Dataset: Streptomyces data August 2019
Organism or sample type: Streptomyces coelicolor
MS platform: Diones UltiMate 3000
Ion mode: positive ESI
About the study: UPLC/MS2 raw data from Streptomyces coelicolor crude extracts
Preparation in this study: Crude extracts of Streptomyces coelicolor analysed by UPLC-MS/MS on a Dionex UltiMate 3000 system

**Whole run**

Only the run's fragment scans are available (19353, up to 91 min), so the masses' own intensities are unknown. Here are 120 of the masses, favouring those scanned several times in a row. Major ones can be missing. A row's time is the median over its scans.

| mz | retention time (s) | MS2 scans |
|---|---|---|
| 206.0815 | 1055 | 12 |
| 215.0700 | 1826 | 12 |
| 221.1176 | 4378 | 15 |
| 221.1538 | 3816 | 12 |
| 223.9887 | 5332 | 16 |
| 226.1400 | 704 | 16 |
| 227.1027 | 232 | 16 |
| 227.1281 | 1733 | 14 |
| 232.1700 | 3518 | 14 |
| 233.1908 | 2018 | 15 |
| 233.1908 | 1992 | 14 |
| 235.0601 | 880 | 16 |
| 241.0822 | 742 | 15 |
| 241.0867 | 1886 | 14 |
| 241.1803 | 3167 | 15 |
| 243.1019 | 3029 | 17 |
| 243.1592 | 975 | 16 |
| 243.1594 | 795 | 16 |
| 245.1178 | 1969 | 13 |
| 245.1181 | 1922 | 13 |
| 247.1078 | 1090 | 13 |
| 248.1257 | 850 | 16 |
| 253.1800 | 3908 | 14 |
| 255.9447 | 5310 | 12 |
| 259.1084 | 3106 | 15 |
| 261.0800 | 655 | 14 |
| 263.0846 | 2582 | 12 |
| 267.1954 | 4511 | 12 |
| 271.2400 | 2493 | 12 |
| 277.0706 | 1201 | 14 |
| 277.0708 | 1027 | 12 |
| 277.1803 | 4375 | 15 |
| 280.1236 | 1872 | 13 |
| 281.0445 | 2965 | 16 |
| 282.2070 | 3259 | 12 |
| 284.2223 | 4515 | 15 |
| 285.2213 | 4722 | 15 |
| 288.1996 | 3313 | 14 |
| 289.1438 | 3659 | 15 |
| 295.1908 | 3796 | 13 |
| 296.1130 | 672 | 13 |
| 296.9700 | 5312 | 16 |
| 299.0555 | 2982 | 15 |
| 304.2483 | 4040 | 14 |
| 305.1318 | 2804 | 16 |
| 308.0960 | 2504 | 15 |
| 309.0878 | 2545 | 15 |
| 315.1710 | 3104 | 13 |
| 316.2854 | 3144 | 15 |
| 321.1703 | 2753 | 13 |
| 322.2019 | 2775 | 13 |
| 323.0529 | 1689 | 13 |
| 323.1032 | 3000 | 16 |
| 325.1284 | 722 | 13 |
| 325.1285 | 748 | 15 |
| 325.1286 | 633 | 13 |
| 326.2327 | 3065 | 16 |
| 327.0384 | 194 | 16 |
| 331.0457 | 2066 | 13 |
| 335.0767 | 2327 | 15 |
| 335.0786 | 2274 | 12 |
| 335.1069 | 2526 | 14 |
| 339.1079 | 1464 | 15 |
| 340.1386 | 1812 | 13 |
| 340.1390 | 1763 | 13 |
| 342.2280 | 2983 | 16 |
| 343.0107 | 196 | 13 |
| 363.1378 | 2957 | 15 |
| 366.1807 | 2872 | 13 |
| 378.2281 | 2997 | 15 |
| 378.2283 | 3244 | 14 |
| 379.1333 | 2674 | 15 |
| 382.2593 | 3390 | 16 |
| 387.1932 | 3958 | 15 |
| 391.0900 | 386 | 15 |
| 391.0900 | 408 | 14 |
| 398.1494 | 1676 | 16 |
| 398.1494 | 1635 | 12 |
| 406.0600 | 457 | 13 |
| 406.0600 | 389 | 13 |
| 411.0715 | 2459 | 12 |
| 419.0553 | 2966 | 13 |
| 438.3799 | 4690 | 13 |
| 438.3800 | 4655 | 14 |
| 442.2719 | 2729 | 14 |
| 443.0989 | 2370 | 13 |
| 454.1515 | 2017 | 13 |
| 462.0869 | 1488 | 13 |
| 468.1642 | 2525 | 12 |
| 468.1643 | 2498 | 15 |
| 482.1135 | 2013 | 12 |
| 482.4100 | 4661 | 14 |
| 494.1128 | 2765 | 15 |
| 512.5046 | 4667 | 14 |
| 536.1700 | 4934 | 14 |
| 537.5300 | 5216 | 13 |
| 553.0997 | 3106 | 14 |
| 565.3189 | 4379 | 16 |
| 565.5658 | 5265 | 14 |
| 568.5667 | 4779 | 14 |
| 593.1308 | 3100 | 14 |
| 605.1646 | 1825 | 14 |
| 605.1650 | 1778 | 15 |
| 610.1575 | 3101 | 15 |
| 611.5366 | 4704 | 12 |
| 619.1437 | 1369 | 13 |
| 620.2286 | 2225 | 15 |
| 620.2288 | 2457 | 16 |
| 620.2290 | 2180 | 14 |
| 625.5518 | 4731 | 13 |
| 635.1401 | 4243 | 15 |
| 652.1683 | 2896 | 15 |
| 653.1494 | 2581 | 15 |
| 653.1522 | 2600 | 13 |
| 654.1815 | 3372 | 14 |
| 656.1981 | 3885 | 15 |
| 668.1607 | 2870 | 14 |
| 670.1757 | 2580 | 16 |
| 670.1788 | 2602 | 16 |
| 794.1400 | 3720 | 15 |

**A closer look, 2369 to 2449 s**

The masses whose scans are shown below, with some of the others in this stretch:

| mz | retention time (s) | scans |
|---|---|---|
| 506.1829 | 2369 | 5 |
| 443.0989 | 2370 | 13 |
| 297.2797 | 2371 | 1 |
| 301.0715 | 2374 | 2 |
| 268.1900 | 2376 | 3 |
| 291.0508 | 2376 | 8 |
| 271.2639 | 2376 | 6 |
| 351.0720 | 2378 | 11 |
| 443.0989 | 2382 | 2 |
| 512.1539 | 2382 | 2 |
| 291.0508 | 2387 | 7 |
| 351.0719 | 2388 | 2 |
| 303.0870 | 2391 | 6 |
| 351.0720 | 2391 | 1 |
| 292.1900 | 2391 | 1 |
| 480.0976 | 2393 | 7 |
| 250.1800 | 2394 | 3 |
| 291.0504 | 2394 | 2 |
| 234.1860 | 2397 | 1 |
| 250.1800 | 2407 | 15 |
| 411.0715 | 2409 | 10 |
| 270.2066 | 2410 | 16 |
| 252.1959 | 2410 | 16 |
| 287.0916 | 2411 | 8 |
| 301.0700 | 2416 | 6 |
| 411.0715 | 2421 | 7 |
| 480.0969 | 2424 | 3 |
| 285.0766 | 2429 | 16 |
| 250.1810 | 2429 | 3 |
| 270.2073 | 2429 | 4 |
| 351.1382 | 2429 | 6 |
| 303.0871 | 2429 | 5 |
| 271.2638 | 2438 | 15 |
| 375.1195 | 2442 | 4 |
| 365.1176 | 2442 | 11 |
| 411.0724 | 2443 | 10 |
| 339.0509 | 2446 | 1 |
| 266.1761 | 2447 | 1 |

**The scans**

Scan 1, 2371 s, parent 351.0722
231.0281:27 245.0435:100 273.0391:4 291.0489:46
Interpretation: The ion is C16H15O9+. Confidence 0.98.
Assigned peaks:
- 231.0281: C12H7O5+
- 245.0435: C13H9O5+
- 291.0489: C14H11O7+ (C2H4O2 lost)

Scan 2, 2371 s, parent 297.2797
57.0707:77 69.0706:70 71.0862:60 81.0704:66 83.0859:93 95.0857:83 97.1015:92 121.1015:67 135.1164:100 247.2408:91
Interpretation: The ion is C19H37O2+. Confidence 1.00.
Assigned peaks:
- 57.0707: C4H9+
- 69.0706: C5H9+
- 71.0862: C5H11+
- 81.0704: C6H9+
- 83.0859: C6H11+
- 95.0857: C7H11+
- 97.1015: C7H13+
- 121.1015: C9H13+
- 135.1164: C10H15+
- 247.2408: C18H31+

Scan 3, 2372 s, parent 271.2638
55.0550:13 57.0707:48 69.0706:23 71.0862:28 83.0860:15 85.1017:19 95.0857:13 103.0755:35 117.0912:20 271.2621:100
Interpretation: Ion C17H35O2+, likely [M+H]+ of C17H34O2; structure open. Confidence 0.98. Class: Fatty Acyls.
Assigned peaks:
- 55.0550: C4H7+
- 57.0707: C4H9+
- 69.0706: C5H9+
- 71.0862: C5H11+
- 83.0860: C6H11+
- 85.1017: C6H13+
- 95.0857: C7H11+
- 103.0755: C5H11O2+
- 117.0912: C6H13O2+
- 271.2621: C17H35O2+ (precursor)
Structure candidates for C17H34O2 [M+H]+, most likely first:
- Methyl hexadecanoate, CCCCCCCCCCCCCCCC(=O)OC: 0.38
- not listed: 0.62

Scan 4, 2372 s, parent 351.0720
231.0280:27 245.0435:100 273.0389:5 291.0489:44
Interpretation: The ion is C16H15O9+. Confidence 0.98.
Assigned peaks:
- 231.0280: C12H7O5+
- 245.0435: C13H9O5+
- 273.0389: C14H9O6+ (C2H6O3 lost)
- 291.0489: C14H11O7+ (C2H4O2 lost)

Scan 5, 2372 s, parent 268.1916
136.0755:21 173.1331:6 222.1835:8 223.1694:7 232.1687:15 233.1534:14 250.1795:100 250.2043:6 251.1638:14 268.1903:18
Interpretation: Ion C15H26NO3+, likely [M+H]+ of C15H25NO3; structure open. Confidence 0.79.
Assigned peaks:
- 136.0755: C8H10NO+
- 173.1331: C13H17+
- 223.1694: C14H23O2+ (CH3NO lost)
- 232.1687: C15H22NO+ (2 H2O lost)
- 233.1534: C15H21O2+ (H2O + NH3 lost)
- 250.1795: C15H24NO2+ (H2O lost)
- 251.1638: C15H23O3+ (NH3 lost)
- 268.1903: C15H26NO3+ (precursor)

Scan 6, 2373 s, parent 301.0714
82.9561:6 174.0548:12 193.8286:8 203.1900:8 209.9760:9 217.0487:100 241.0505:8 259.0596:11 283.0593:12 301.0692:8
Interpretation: The ion is C16H13O6+. Confidence 0.98.
Assigned peaks:
- 217.0487: C12H9O4+ (C4H4O2 lost)
- 241.0505: C14H9O4+ (C2H4O2 lost)
- 259.0596: C14H11O5+ (C2H2O lost)
- 283.0593: C16H11O5+ (H2O lost)
- 301.0692: C16H13O6+ (precursor)

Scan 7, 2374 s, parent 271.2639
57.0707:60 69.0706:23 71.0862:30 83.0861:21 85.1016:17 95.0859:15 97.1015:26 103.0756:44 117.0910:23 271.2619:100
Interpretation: Ion C17H35O2+, likely [M+H]+ of C17H34O2; structure open. Confidence 0.98.
Assigned peaks:
- 57.0707: C4H9+
- 69.0706: C5H9+
- 71.0862: C5H11+
- 83.0861: C6H11+
- 85.1016: C6H13+
- 95.0859: C7H11+
- 97.1015: C7H13+
- 103.0756: C5H11O2+
- 117.0910: C6H13O2+
- 271.2619: C17H35O2+ (precursor)
Structure candidates for C17H34O2 [M+H]+, most likely first:
- Methyl hexadecanoate, CCCCCCCCCCCCCCCC(=O)OC: 0.38
- not listed: 0.62

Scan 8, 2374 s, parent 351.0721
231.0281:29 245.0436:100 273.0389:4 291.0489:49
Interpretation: The ion is C16H15O9+. Confidence 0.98.
Assigned peaks:
- 231.0281: C12H7O5+
- 245.0436: C13H9O5+
- 291.0489: C14H11O7+ (C2H4O2 lost)

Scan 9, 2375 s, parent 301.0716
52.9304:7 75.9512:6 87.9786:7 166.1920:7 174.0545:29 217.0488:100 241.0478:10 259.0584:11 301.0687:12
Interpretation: The ion is C16H13O6+. Confidence 0.98.
Assigned peaks:
- 217.0488: C12H9O4+ (C4H4O2 lost)
- 241.0478: C14H9O4+ (C2H4O2 lost)
- 259.0584: C14H11O5+ (C2H2O lost)
- 301.0687: C16H13O6+ (precursor)

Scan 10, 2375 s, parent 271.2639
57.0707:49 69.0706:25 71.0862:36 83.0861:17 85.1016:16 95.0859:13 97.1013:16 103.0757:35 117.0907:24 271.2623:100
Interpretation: Ion C17H35O2+, likely [M+H]+ of C17H34O2; structure open. Confidence 0.98.
Assigned peaks:
- 57.0707: C4H9+
- 69.0706: C5H9+
- 71.0862: C5H11+
- 83.0861: C6H11+
- 85.1016: C6H13+
- 95.0859: C7H11+
- 97.1013: C7H13+
- 103.0757: C5H11O2+
- 117.0907: C6H13O2+
- 271.2623: C17H35O2+ (precursor)
Structure candidates for C17H34O2 [M+H]+, most likely first:
- Methyl hexadecanoate, CCCCCCCCCCCCCCCC(=O)OC: 0.38
- not listed: 0.62

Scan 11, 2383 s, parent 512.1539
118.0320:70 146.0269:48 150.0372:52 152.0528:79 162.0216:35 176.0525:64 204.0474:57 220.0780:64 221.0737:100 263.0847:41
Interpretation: Best ion formula, uncertain: C22H30N3O7S2+. Confidence 0.62.
Assigned peaks:
- 118.0320: C4H8NOS+
- 146.0269: C5H8NO2S+
- 150.0372: C8H8NS+
- 152.0528: C8H10NS+
- 162.0216: C5H8NO3S+
- 176.0525: C10H10NS+
- 204.0474: C11H10NOS+
- 220.0780: C12H14NOS+
- 221.0737: C11H13N2OS+

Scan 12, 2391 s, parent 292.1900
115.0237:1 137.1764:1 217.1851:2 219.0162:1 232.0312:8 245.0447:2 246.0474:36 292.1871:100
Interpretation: The ion is C15H27NNaO3+. This ion alone may not settle the call.

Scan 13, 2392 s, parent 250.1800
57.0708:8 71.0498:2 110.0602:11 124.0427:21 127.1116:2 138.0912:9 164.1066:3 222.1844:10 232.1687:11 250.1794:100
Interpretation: Ion C15H24NO2+, likely [M+H]+ of C15H23NO2; structure open. Confidence 0.87.
Assigned peaks:
- 57.0708: C4H9+
- 71.0498: C4H7O+
- 110.0602: C6H8NO+
- 127.1116: C8H15O+
- 138.0912: C8H12NO+
- 164.1066: C10H14NO+ (C5H10O lost)
- 222.1844: C14H24NO+ (CO lost)
- 232.1687: C15H22NO+ (H2O lost)
- 250.1794: C15H24NO2+ (precursor)

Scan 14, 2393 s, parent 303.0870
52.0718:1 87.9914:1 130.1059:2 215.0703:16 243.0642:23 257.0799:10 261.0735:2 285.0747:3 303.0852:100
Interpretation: Tentatively Nanaomycin A, CC1OC(CC(=O)O)CC2=C1C(=O)c1c(O)cccc1C2=O (C16H14O6, [M+H]+). Confidence 0.56.
Assigned peaks:
- 215.0703: C13H11O3+ (C3H4O3 lost)
- 243.0642: C14H11O4+ (C2H4O2 lost)
- 257.0799: C15H13O4+ (CH2O2 lost)
- 285.0747: C16H13O5+ (H2O lost)
- 303.0852: C16H15O6+ (precursor)
Structure candidates for C16H14O6 [M+H]+, most likely first:
- Nanaomycin A, CC1OC(CC(=O)O)CC2=C1C(=O)c1c(O)cccc1C2=O: 0.56
- CC1OC2CC(=O)OC2C2C(=O)c3cccc(O)c3C(=O)C12: 0.18
- not listed: 0.26

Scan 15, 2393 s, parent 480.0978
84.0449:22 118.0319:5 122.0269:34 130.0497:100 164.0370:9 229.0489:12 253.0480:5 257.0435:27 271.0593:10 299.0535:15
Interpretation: Ion C21H22NO10S+, likely [M+H]+ of C21H21NO10S; structure open. This scan alone may not settle the call. Confidence 0.80.
Assigned peaks:
- 84.0449: C4H6NO+
- 118.0319: C4H8NOS+
- 122.0269: C3H8NO2S+
- 130.0497: C5H8NO3+
- 164.0370: C5H10NO3S+
- 229.0489: C13H9O4+
- 253.0480: C15H9O4+
- 257.0435: C14H9O5+
- 271.0593: C15H11O5+

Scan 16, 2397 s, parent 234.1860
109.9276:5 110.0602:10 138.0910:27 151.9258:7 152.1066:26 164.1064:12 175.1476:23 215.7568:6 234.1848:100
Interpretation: The ion is C15H24NO+. Confidence 0.99.
Assigned peaks:
- 110.0602: C6H8NO+
- 138.0910: C8H12NO+ (C7H12 lost)
- 152.1066: C9H14NO+ (C6H10 lost)
- 164.1064: C10H14NO+ (C5H10 lost)
- 175.1476: C13H19+ (C2H5NO lost)
- 234.1848: C15H24NO+ (precursor)
Structure candidates for C15H23NO [M+H]+, most likely first:
- CC1CCC2(C)C(C)C3=CC(=O)NC3CC12C: 0.10
- CC1(C)CCCC2(C)C3=C(CCC12)C(O)=NC3 (in silico): 0.09
- C=C1CCCC(C)(C)C1CCC1=CC(=O)NC1 (in silico): 0.04
- not listed: 0.77

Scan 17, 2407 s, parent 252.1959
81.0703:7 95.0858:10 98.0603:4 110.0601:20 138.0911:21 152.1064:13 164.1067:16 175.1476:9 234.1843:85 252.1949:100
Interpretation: The ion is C15H26NO2+. Confidence 1.00.
Assigned peaks:
- 81.0703: C6H9+
- 95.0858: C7H11+
- 98.0603: C5H8NO+
- 110.0601: C6H8NO+
- 138.0911: C8H12NO+
- 152.1064: C9H14NO+
- 164.1067: C10H14NO+ (C5H12O lost)
- 175.1476: C13H19+ (C2H7NO2 lost)
- 234.1843: C15H24NO+ (H2O lost)
- 252.1949: C15H26NO2+ (precursor)

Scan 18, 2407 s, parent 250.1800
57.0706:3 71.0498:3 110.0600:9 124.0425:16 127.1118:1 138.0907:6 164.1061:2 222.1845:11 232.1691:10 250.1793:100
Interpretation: Ion C15H24NO2+, likely [M+H]+ of C15H23NO2; structure open. Confidence 0.86.
Assigned peaks:
- 57.0706: C4H9+
- 71.0498: C4H7O+
- 110.0600: C6H8NO+
- 127.1118: C8H15O+
- 138.0907: C8H12NO+
- 164.1061: C10H14NO+ (C5H10O lost)
- 222.1845: C14H24NO+ (CO lost)
- 232.1691: C15H22NO+ (H2O lost)
- 250.1793: C15H24NO2+ (precursor)

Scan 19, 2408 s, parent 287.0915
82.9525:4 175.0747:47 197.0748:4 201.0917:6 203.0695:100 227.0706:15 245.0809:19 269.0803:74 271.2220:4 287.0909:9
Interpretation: Ion C16H15O5+, likely [M+H]+ of C16H14O5; structure open. Confidence 0.86.
Assigned peaks:
- 175.0747: C11H11O2+
- 201.0917: C13H13O2+ (C3H2O3 lost)
- 203.0695: C12H11O3+ (C4H4O2 lost)
- 227.0706: C14H11O3+ (C2H4O2 lost)
- 245.0809: C14H13O4+ (C2H2O lost)
- 269.0803: C16H13O4+ (H2O lost)
- 287.0909: C16H15O5+ (precursor)

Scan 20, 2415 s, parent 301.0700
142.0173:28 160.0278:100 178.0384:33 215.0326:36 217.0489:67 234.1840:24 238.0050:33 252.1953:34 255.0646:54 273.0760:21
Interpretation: The ion is C16H13O6+. Some main peaks are unassigned, so the spectrum may be mixed.

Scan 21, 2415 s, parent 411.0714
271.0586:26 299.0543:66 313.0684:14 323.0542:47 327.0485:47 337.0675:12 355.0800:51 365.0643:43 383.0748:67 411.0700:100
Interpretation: The ion is C21H15O9+. Confidence 1.00.
Assigned peaks:
- 271.0586: C15H11O5+
- 299.0543: C16H11O6+
- 313.0684: C17H13O6+ (C4H2O3 lost)
- 323.0542: C18H11O6+ (C3H4O3 lost)
- 327.0485: C17H11O7+ (C4H4O2 lost)
- 355.0800: C19H15O7+ (C2O2 lost)
- 365.0643: C20H13O7+ (CH2O2 lost)
- 383.0748: C20H15O8+ (CO lost)
- 411.0700: C21H15O9+ (precursor)

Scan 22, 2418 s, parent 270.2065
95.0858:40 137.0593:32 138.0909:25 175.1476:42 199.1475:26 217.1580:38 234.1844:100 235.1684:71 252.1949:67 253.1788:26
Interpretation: The ion is C15H28NO3+. Confidence 1.00.
Assigned peaks:
- 95.0858: C7H11+
- 137.0593: C8H9O2+
- 138.0909: C8H12NO+
- 175.1476: C13H19+
- 199.1475: C15H19+
- 217.1580: C15H21O+ (2 H2O + NH3 lost)
- 234.1844: C15H24NO+ (2 H2O lost)
- 235.1684: C15H23O2+ (H2O + NH3 lost)
- 252.1949: C15H26NO2+ (H2O lost)
- 253.1788: C15H25O3+ (NH3 lost)

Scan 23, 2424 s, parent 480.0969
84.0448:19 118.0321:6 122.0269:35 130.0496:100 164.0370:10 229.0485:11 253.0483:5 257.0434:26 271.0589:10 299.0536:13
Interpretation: Ion C21H22NO10S+, likely [M+H]+ of C21H21NO10S; structure open. This scan alone may not settle the call. Confidence 0.82.
Assigned peaks:
- 84.0448: C4H6NO+
- 118.0321: C4H8NOS+
- 122.0269: C3H8NO2S+
- 130.0496: C5H8NO3+
- 164.0370: C5H10NO3S+
- 229.0485: C13H9O4+
- 253.0483: C15H9O4+
- 257.0434: C14H9O5+
- 271.0589: C15H11O5+

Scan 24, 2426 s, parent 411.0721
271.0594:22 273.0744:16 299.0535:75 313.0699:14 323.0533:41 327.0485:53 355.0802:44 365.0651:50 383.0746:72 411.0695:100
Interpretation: Ion C21H15O9+, likely [M+H]+ of C21H14O9; structure open. Confidence 0.96.
Assigned peaks:
- 271.0594: C15H11O5+
- 299.0535: C16H11O6+
- 313.0699: C17H13O6+ (C4H2O3 lost)
- 323.0533: C18H11O6+ (C3H4O3 lost)
- 327.0485: C17H11O7+ (C4H4O2 lost)
- 355.0802: C19H15O7+ (C2O2 lost)
- 365.0651: C20H13O7+ (CH2O2 lost)
- 383.0746: C20H15O8+ (CO lost)
- 411.0695: C21H15O9+ (precursor)

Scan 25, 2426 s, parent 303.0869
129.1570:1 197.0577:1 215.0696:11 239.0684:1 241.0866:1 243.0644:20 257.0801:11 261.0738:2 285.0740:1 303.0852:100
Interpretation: The ion is C16H15O6+. Confidence 1.00.
Assigned peaks:
- 215.0696: C13H11O3+ (C3H4O3 lost)
- 241.0866: C15H13O3+ (CH2O3 lost)
- 243.0644: C14H11O4+ (C2H4O2 lost)
- 257.0801: C15H13O4+ (CH2O2 lost)
- 285.0740: C16H13O5+ (H2O lost)
- 303.0852: C16H15O6+ (precursor)

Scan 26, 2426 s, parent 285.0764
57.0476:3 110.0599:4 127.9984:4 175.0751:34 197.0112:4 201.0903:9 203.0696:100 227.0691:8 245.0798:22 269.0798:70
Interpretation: The ion is C16H13O5+. Confidence 0.95.
Assigned peaks:
- 201.0903: C13H13O2+ (C3O3 lost)
- 203.0696: C12H11O3+ (C4H2O2 lost)
- 227.0691: C14H11O3+ (C2H2O2 lost)

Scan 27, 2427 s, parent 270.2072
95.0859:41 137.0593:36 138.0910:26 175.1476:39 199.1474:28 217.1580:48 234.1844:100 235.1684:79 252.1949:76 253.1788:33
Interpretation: The ion is C15H28NO3+. Confidence 1.00.
Assigned peaks:
- 95.0859: C7H11+
- 137.0593: C8H9O2+
- 138.0910: C8H12NO+
- 175.1476: C13H19+
- 199.1474: C15H19+
- 217.1580: C15H21O+ (2 H2O + NH3 lost)
- 234.1844: C15H24NO+ (2 H2O lost)
- 235.1684: C15H23O2+ (H2O + NH3 lost)
- 252.1949: C15H26NO2+ (H2O lost)
- 253.1788: C15H25O3+ (NH3 lost)

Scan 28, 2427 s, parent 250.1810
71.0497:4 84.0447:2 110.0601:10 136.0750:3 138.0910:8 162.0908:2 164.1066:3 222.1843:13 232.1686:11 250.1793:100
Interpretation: Ion C15H24NO2+, likely [M+H]+ of C15H23NO2; structure open. Confidence 0.83.
Assigned peaks:
- 71.0497: C4H7O+
- 84.0447: C4H6NO+
- 110.0601: C6H8NO+
- 136.0750: C8H10NO+
- 138.0910: C8H12NO+
- 162.0908: C10H12NO+ (C5H12O lost)
- 164.1066: C10H14NO+ (C5H10O lost)
- 222.1843: C14H24NO+ (CO lost)
- 232.1686: C15H22NO+ (H2O lost)
- 250.1793: C15H24NO2+ (precursor)

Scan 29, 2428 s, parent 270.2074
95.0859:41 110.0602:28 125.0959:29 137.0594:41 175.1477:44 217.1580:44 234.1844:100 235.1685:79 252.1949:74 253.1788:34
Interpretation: The ion is C15H28NO3+. Confidence 1.00.
Assigned peaks:
- 95.0859: C7H11+
- 110.0602: C6H8NO+
- 125.0959: C8H13O+
- 137.0594: C8H9O2+
- 175.1477: C13H19+
- 217.1580: C15H21O+ (2 H2O + NH3 lost)
- 234.1844: C15H24NO+ (2 H2O lost)
- 235.1685: C15H23O2+ (H2O + NH3 lost)
- 252.1949: C15H26NO2+ (H2O lost)
- 253.1788: C15H25O3+ (NH3 lost)

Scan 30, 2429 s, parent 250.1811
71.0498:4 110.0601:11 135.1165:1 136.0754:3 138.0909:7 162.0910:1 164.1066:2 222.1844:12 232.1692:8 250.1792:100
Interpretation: Ion C15H24NO2+, likely [M+H]+ of C15H23NO2; structure open. Confidence 0.87.
Assigned peaks:
- 71.0498: C4H7O+
- 110.0601: C6H8NO+
- 135.1165: C10H15+
- 136.0754: C8H10NO+
- 138.0909: C8H12NO+
- 162.0910: C10H12NO+ (C5H12O lost)
- 164.1066: C10H14NO+ (C5H10O lost)
- 222.1844: C14H24NO+ (CO lost)
- 232.1692: C15H22NO+ (H2O lost)
- 250.1792: C15H24NO2+ (precursor)

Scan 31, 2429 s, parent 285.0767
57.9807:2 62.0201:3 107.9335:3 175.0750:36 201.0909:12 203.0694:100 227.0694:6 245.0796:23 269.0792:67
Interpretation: The ion is C16H13O5+. Confidence 0.95.
Assigned peaks:
- 201.0909: C13H13O2+ (C3O3 lost)
- 203.0694: C12H11O3+ (C4H2O2 lost)
- 227.0694: C14H11O3+ (C2H2O2 lost)

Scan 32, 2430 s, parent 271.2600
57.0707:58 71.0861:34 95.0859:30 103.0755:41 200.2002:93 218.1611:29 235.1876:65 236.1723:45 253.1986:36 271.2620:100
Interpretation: Fragments with one fitting formula: 71.0861 C5H11+, 57.0707 C4H9+. Formula: undetermined. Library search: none.

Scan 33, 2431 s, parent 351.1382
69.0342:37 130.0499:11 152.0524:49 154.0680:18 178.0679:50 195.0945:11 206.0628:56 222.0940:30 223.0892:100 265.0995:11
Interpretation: Ion C17H23N2O4S+, likely [M+H]+ of C17H22N2O4S; structure open. Confidence 0.78. Class: Carboxylic acids and derivatives. This scan alone may not settle the call.
Assigned peaks:
- 69.0342: C4H5O+
- 130.0499: C5H8NO3+
- 152.0524: C8H10NS+
- 154.0680: C8H12NS+
- 178.0679: C10H12NS+
- 195.0945: C10H15N2S+
- 206.0628: C11H12NOS+
- 222.0940: C12H16NOS+
- 223.0892: C11H15N2OS+
- 265.0995: C13H17N2O2S+ (C4H6O2 lost)

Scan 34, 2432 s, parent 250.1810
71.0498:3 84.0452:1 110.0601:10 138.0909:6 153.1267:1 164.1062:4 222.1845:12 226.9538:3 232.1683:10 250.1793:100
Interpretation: The ion is C15H24NO2+. Confidence 1.00.
Assigned peaks:
- 71.0498: C4H7O+
- 84.0452: C4H6NO+
- 110.0601: C6H8NO+
- 138.0909: C8H12NO+
- 153.1267: C10H17O+ (C5H7NO lost)
- 164.1062: C10H14NO+ (C5H10O lost)
- 222.1845: C14H24NO+ (CO lost)
- 232.1683: C15H22NO+ (H2O lost)
- 250.1793: C15H24NO2+ (precursor)

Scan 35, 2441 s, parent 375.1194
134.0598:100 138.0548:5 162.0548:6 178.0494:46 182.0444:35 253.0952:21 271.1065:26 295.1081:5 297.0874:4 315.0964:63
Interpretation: Ion C18H19N2O7+, likely [M+H]+ of C18H18N2O7; structure open. Confidence 0.78.
Assigned peaks:
- 134.0598: C8H8NO+
- 138.0548: C7H8NO2+
- 162.0548: C9H8NO2+
- 178.0494: C9H8NO3+
- 182.0444: C8H8NO4+
- 253.0952: C12H15NO5+•
- 271.1065: C15H15N2O3+
- 295.1081: C17H15N2O3+ (CH4O4 lost)
- 297.0874: C16H13N2O4+ (C2H6O3 lost)
- 315.0964: C16H15N2O5+ (C2H4O2 lost)

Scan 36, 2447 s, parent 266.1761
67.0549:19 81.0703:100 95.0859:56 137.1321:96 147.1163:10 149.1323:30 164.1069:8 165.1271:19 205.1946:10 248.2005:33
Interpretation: The ion is C15H24NO3+. Confidence 1.00.
Assigned peaks:
- 67.0549: C5H7+
- 81.0703: C6H9+
- 95.0859: C7H11+
- 137.1321: C10H17+
- 147.1163: C11H15+
- 149.1323: C11H17+
- 164.1069: C10H14NO+
- 165.1271: C11H17O+

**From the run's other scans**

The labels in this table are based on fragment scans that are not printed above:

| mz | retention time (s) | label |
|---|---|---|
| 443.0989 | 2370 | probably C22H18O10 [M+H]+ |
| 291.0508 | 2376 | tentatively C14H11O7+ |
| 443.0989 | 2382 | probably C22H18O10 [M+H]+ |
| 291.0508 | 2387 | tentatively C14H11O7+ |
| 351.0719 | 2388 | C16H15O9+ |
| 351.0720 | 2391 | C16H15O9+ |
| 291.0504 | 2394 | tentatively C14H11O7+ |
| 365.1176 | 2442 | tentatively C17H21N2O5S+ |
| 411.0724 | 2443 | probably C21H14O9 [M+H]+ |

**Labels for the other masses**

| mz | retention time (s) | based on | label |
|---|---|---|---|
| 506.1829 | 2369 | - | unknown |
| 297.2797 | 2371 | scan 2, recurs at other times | C19H37O2+ (perhaps background, or a peak's tail) |
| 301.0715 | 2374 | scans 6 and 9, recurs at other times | C16H13O6+ (perhaps background, or a peak's tail) |
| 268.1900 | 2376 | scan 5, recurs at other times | probably C15H25NO3 [M+H]+ (perhaps background, or a peak's tail) |
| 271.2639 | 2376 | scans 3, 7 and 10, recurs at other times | probably C17H34O2 [M+H]+ (perhaps background, or a peak's tail) |
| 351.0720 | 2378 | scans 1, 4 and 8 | C16H15O9+ |
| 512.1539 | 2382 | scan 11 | tentatively C22H30N3O7S2+ |
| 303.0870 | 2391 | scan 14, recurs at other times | tentatively Nanaomycin A, C16H14O6 [M+H]+ (perhaps background, or a peak's tail) |
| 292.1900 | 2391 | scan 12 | probably C15H27NNaO3+ |
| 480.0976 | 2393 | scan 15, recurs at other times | probably C21H21NO10S [M+H]+ (perhaps background, or a peak's tail) |
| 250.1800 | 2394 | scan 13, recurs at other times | probably C15H23NO2 [M+H]+ (perhaps background, or a peak's tail) |
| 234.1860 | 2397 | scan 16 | C15H24NO+ |
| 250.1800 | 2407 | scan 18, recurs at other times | probably C15H23NO2 [M+H]+ (perhaps background, or a peak's tail) |
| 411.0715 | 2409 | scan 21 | C21H15O9+ |
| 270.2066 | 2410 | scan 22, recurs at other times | C15H28NO3+ (perhaps background, or a peak's tail) |
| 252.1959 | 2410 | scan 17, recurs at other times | C15H26NO2+ (perhaps background, or a peak's tail) |
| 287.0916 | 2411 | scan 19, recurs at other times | probably C16H14O5 [M+H]+ (perhaps background, or a peak's tail) |
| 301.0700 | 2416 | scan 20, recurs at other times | probably C16H13O6+ (the spectrum may be mixed) (perhaps background, or a peak's tail) |
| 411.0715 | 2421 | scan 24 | probably C21H14O9 [M+H]+ |
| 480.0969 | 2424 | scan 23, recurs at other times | probably C21H21NO10S [M+H]+ (perhaps background, or a peak's tail) |
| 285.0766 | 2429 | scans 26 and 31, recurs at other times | C16H13O5+ (perhaps background, or a peak's tail) |
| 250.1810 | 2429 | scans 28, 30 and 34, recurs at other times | probably C15H23NO2 [M+H]+ (perhaps background, or a peak's tail) |
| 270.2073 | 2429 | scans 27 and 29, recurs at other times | C15H28NO3+ (perhaps background, or a peak's tail) |
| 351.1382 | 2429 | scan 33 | probably C17H22N2O4S [M+H]+ |
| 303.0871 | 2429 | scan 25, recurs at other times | C16H15O6+ (perhaps background, or a peak's tail) |
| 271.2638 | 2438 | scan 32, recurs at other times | unknown (perhaps background, or a peak's tail) |
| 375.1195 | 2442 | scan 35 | probably C18H18N2O7 [M+H]+ |
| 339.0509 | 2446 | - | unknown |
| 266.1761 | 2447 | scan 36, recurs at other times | C15H24NO3+ (perhaps background, or a peak's tail) |